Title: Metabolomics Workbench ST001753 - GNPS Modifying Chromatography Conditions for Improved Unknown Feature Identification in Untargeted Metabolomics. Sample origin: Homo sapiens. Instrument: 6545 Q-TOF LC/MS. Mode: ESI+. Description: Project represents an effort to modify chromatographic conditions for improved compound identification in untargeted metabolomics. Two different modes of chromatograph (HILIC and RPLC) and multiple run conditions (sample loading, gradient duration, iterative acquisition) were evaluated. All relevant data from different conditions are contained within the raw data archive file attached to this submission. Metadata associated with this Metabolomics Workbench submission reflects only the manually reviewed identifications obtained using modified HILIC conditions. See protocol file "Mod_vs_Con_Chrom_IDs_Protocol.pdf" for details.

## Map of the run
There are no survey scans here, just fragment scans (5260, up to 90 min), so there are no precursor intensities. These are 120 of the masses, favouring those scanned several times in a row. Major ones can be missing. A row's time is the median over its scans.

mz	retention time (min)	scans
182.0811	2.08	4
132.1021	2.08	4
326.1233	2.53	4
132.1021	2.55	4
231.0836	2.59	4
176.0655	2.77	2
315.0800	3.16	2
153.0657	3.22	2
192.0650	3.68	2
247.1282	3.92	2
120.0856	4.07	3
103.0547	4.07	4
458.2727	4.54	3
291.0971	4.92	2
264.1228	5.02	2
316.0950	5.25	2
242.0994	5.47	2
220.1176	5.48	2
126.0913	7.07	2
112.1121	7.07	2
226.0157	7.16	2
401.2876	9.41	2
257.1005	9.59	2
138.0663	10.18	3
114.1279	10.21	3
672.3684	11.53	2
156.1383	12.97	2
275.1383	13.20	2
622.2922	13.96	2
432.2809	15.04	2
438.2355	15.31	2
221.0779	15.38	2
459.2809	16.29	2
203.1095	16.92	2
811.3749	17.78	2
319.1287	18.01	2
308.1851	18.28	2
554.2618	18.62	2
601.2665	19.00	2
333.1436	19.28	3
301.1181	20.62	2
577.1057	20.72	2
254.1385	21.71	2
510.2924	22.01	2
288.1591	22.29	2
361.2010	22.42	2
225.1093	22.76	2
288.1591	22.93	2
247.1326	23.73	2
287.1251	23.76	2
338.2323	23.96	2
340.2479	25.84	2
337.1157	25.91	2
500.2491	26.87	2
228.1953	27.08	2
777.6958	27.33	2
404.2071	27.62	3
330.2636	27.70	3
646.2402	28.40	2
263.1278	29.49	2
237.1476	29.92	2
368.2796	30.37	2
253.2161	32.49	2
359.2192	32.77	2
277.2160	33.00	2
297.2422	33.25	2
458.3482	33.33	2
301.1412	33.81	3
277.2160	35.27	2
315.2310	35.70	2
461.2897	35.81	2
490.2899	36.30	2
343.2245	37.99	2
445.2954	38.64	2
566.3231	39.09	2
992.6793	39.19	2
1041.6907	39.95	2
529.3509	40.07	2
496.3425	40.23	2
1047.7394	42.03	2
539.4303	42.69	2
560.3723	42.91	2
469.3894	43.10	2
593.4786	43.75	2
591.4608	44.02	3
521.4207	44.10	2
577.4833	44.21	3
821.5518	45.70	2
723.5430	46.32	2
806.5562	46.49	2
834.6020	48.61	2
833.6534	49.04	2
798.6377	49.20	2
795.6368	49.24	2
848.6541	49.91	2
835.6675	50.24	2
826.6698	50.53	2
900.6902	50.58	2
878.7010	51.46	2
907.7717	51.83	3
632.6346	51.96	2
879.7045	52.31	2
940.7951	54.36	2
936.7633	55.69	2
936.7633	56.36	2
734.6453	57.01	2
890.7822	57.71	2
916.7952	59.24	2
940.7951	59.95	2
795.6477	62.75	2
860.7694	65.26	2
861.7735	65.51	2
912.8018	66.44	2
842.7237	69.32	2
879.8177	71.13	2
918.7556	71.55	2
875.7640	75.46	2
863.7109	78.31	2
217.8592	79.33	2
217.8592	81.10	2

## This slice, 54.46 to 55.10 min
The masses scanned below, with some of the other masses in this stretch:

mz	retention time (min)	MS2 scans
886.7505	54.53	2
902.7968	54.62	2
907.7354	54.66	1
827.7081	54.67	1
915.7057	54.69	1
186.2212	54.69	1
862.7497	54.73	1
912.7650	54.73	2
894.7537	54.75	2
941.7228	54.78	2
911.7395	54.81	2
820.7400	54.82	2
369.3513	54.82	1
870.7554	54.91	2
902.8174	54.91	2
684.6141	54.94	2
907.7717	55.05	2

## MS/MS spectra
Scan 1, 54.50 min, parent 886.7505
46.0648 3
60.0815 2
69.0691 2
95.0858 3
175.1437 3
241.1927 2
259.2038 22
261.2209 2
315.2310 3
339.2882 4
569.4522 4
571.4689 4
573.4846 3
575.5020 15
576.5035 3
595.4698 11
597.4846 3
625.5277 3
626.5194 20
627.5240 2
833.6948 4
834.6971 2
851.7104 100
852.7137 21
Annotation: Tentative composition C55H100NO7+.
Assigned peaks: 259.2038 C18H27O+ | 571.4689 C37H63O4+ | 575.5020 C37H67O4+ | 851.7104 C55H95O6+ (H2O + NH3 lost)

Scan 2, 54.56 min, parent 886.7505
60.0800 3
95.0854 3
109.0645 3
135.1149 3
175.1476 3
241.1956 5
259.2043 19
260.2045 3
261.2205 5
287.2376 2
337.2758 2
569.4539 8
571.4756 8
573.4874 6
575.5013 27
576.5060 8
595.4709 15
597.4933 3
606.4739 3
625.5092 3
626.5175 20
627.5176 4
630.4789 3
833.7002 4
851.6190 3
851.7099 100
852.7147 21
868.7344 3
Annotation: Tentative composition C55H100NO7+.
Assigned peaks: 241.1956 C18H25+ | 259.2043 C18H27O+ | 261.2205 C18H29O+ | 569.4539 C37H61O4+ | 573.4874 C37H65O4+ | 575.5013 C37H67O4+ | 851.7099 C55H95O6+ (H2O + NH3 lost)

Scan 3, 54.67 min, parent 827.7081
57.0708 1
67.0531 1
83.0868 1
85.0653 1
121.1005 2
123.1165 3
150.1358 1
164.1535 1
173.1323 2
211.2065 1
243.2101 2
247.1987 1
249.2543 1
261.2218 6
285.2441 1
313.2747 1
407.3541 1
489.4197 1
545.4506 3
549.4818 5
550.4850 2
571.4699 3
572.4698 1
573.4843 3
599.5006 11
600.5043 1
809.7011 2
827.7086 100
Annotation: Low-mass fragments fit 173.1323 C13H17+, 123.1165 C9H15+, 121.1005 C9H13+, 85.0653 C5H9O+. Formula: undetermined. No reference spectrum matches.

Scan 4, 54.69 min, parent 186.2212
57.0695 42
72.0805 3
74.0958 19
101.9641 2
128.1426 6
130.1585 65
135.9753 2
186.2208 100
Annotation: Putatively Tributylamine (C12H27N, [M+H]+): CCCCN(CCCC)CCCC.
Assigned peaks: 57.0695 C4H9+ | 72.0805 C4H10N+ | 74.0958 C4H12N+ | 128.1426 C8H18N+ (C4H10 lost) | 130.1585 C8H20N+ (C4H8 lost) | 186.2208 precursor

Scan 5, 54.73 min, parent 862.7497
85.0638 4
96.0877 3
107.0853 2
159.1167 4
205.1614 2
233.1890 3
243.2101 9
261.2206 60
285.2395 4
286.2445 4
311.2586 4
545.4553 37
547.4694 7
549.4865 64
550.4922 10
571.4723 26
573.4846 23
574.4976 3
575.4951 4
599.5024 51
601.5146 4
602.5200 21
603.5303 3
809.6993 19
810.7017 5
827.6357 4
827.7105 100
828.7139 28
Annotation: Likely formula C53H96O7 ([M+NH4]+, ion C53H100NO7+). Likely class: Glycerolipids.
Assigned peaks: 243.2101 C18H27+ | 261.2206 C18H29O+ | 311.2586 C19H35O3+ | 545.4553 C35H61O4+ | 547.4694 C35H63O4+ | 549.4865 C35H65O4+ | 573.4846 C37H65O4+ | 809.6993 C53H93O5+ (2 H2O + NH3 lost) | 827.7105 C53H95O6+ (H2O + NH3 lost)

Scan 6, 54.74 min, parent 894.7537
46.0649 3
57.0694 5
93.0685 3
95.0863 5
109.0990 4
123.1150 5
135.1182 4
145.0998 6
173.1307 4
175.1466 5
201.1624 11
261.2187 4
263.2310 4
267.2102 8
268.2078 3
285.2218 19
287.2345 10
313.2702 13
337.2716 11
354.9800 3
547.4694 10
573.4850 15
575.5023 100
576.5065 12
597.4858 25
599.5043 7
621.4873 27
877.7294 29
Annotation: Lipid: TG 54:7 (C57H96O6, [M+NH4]+). Sum composition; the individual chains are not resolved.
Assigned peaks: 57.0694 C4H9+ | 201.1624 C15H21+ | 267.2102 C20H27+ | 285.2218 C20H29O+ | 337.2716 C21H37O3+ | 547.4694 C35H63O4+ | 573.4850 C37H65O4+ | 575.5023 C37H67O4+ | 597.4858 C39H65O4+ | 599.5043 C39H67O4+ | 621.4873 C41H65O4+ | 877.7294 C57H97O6+ (NH3 lost)

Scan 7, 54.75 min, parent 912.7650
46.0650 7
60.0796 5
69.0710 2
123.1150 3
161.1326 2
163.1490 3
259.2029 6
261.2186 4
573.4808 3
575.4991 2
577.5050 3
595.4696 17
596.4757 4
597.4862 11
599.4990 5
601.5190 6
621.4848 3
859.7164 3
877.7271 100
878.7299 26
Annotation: Tentative composition C57H102NO7+. Likely class: Glycerolipids.
Assigned peaks: 595.4696 C39H63O4+ | 597.4862 C39H65O4+ | 601.5190 C39H69O4+ | 877.7271 C57H97O6+ (H2O + NH3 lost)

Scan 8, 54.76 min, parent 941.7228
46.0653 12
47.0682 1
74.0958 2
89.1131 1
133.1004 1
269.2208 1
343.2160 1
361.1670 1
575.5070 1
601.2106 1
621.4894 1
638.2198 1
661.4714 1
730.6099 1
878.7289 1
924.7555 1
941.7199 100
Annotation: Low-mass fragments fit 133.1004 C10H13+, 74.0958 C4H12N+, 46.0653 C2H8N+. Formula: undetermined. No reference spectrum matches.

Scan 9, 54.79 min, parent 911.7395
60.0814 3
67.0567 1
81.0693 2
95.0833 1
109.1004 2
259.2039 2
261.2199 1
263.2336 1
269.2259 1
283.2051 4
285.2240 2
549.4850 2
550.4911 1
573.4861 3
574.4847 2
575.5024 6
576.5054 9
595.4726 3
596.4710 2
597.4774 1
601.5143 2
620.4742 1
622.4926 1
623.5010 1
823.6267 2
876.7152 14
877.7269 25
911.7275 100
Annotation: Low-mass fragments fit 109.1004 C8H13+, 81.0693 C6H9+, 60.0814 C3H10N+. Formula: undetermined. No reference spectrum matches.

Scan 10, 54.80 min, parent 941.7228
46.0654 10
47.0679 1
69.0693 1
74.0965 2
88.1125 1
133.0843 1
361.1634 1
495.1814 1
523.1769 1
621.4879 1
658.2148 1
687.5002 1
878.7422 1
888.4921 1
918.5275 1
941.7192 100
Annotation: Low-mass fragments fit 88.1125 C5H14N+, 74.0965 C4H12N+, 69.0693 C5H9+, 46.0654 C2H8N+. Formula: undetermined. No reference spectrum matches.

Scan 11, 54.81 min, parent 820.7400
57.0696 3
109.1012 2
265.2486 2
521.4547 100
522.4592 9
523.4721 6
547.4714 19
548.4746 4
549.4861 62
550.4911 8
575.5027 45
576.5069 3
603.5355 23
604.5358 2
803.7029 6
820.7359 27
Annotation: Lipid: TG 48:2 (C51H94O6, [M+NH4]+).
Assigned peaks: 521.4547 C33H61O4+ | 523.4721 C33H63O4+ | 547.4714 C35H63O4+ | 549.4861 C35H65O4+ | 575.5027 C37H67O4+ | 603.5355 C39H71O4+ | 820.7359 precursor

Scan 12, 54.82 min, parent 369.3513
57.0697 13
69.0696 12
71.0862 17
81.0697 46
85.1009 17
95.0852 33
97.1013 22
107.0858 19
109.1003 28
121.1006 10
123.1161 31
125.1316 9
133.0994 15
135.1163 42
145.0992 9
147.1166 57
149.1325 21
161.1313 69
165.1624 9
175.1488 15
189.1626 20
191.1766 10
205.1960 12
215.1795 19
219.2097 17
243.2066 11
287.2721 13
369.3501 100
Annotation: Tentatively 5-beta-cholestan-3-beta,6-beta-diol, CC(C)CCCC(C)C1CCC2C3CC(O)C4CC(O)CCC4(C)C3CCC12C or a related isomer (C27H48O2, [M+H-2H2O]+). Likely class: Steroids and steroid derivatives.
Assigned peaks: 57.0697 C4H9+ | 69.0696 C5H9+ | 71.0862 C5H11+ | 81.0697 C6H9+ | 85.1009 C6H13+ | 95.0852 C7H11+ | 97.1013 C7H13+ | 107.0858 C8H11+ | 109.1003 C8H13+ | 121.1006 C9H13+ | 123.1161 C9H15+ | 125.1316 C9H17+ | 135.1163 C10H15+ | 147.1166 C11H15+ | 149.1325 C11H17+ | 161.1313 C12H17+ | 189.1626 C14H21+ | 215.1795 C16H23+ | 219.2097 C16H27+ | 287.2721 C21H35+ (C6H10 lost) | 369.3501 precursor

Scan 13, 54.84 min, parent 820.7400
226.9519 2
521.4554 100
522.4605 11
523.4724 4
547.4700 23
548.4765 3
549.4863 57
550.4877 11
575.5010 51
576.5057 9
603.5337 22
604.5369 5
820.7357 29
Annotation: Lipid: TG 48:2 (C51H94O6, [M+NH4]+). Sum composition; the individual chains are not resolved.
Assigned peaks: 521.4554 C33H61O4+ | 547.4700 C35H63O4+ | 549.4863 C35H65O4+ | 575.5010 C37H67O4+ | 603.5337 C39H71O4+ | 820.7357 precursor

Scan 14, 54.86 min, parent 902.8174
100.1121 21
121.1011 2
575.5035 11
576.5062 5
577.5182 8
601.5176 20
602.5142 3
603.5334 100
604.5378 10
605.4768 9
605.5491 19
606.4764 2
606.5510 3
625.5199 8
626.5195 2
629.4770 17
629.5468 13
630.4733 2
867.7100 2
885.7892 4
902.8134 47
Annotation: Ion formula C57H108NO6+; adduct and structure open. Likely class: Glycerolipids.
Assigned peaks: 575.5035 C37H67O4+ | 577.5182 C37H69O4+ | 601.5176 C39H69O4+ | 603.5334 C39H71O4+ | 605.4768 C37H65O6+ | 605.5491 C39H73O4+ | 629.5468 C41H73O4+ | 885.7892 C57H105O6+ (NH3 lost) | 902.8134 precursor

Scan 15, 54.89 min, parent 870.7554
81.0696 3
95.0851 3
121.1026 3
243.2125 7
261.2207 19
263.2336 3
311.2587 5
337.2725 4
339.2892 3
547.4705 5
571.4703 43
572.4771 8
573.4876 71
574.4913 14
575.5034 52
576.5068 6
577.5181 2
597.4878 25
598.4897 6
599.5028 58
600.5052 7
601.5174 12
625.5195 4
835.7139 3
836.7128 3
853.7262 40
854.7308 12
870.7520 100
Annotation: triacylglycerol; TG 52:5; C55H96O6; [M+NH4]+. Sum composition; the individual chains are not resolved.
Assigned peaks: 261.2207 C18H29O+ | 311.2587 C19H35O3+ | 337.2725 C21H37O3+ | 547.4705 C35H63O4+ | 571.4703 C37H63O4+ | 572.4771 C37H64O4+• | 573.4876 C37H65O4+ | 575.5034 C37H67O4+ | 597.4878 C39H65O4+ | 599.5028 C39H67O4+ | 601.5174 C39H69O4+ | 625.5195 C41H69O4+ | 835.7139 C55H95O5+ (H2O + NH3 lost) | 853.7262 C55H97O6+ (NH3 lost) | 870.7520 precursor

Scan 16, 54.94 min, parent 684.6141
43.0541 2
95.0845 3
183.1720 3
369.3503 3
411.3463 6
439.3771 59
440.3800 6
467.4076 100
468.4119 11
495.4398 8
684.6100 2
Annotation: Level 3: TG 38:0 | C41H78O6 | [M+NH4]+.
Assigned peaks: 411.3463 C25H47O4+ | 439.3771 C27H51O4+ | 467.4076 C29H55O4+ | 495.4398 C31H59O4+ | 684.6100 precursor

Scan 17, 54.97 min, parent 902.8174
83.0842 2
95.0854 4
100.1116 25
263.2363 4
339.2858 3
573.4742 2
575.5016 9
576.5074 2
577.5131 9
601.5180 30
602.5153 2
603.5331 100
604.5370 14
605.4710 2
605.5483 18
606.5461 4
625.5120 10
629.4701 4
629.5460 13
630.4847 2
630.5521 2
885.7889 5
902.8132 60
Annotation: Ion formula C57H108NO6+; adduct and structure open.
Assigned peaks: 263.2363 C18H31O+ | 575.5016 C37H67O4+ | 601.5180 C39H69O4+ | 603.5331 C39H71O4+ | 605.5483 C39H73O4+ | 629.5460 C41H73O4+ | 885.7889 C57H105O6+ (NH3 lost) | 902.8132 precursor

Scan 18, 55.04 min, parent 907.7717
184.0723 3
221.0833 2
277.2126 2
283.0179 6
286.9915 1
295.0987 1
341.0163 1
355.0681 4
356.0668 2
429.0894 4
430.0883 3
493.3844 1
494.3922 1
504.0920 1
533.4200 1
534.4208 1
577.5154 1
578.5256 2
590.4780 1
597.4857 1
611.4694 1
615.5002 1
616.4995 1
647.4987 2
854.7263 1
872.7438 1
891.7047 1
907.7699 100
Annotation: Formula: undetermined. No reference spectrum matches.

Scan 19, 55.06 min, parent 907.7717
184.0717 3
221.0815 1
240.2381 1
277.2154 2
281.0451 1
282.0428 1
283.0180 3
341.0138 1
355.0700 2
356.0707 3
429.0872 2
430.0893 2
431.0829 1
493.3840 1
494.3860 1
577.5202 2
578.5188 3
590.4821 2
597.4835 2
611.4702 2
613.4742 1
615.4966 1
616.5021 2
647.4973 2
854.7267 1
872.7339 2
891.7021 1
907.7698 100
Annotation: Neutral losses: H2O + NH3 to 872.7339. Formula: undetermined. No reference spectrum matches.

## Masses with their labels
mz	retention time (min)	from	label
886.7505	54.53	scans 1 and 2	tentatively C55H100NO7+
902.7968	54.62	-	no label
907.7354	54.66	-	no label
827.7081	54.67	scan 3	no label
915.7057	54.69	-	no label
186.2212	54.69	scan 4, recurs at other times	putatively Tributylamine, C12H27N [M+H]+, usually a lab contaminant (perhaps background, or a peak's tail)
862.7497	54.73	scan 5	probably C53H96O7 [M+NH4]+
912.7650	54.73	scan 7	tentatively C57H102NO7+
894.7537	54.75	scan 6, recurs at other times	TG 54:7, C57H96O6 [M+NH4]+ (perhaps background, or a peak's tail)
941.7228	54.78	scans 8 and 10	no label
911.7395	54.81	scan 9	no label
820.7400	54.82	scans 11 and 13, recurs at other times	TG 48:2, C51H94O6 [M+NH4]+ (perhaps background, or a peak's tail)
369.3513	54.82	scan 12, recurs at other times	tentatively 5-beta-cholestan-3-beta,6-beta-diol or an isomer, C27H48O2 [M+H-2H2O]+ (perhaps background, or a peak's tail)
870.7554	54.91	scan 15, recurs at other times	TG 52:5, C55H96O6 [M+NH4]+ (perhaps background, or a peak's tail)
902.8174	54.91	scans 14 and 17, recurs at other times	C57H108NO6+ (perhaps background, or a peak's tail)
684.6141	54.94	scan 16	TG 38:0, C41H78O6 [M+NH4]+
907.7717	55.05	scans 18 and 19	no label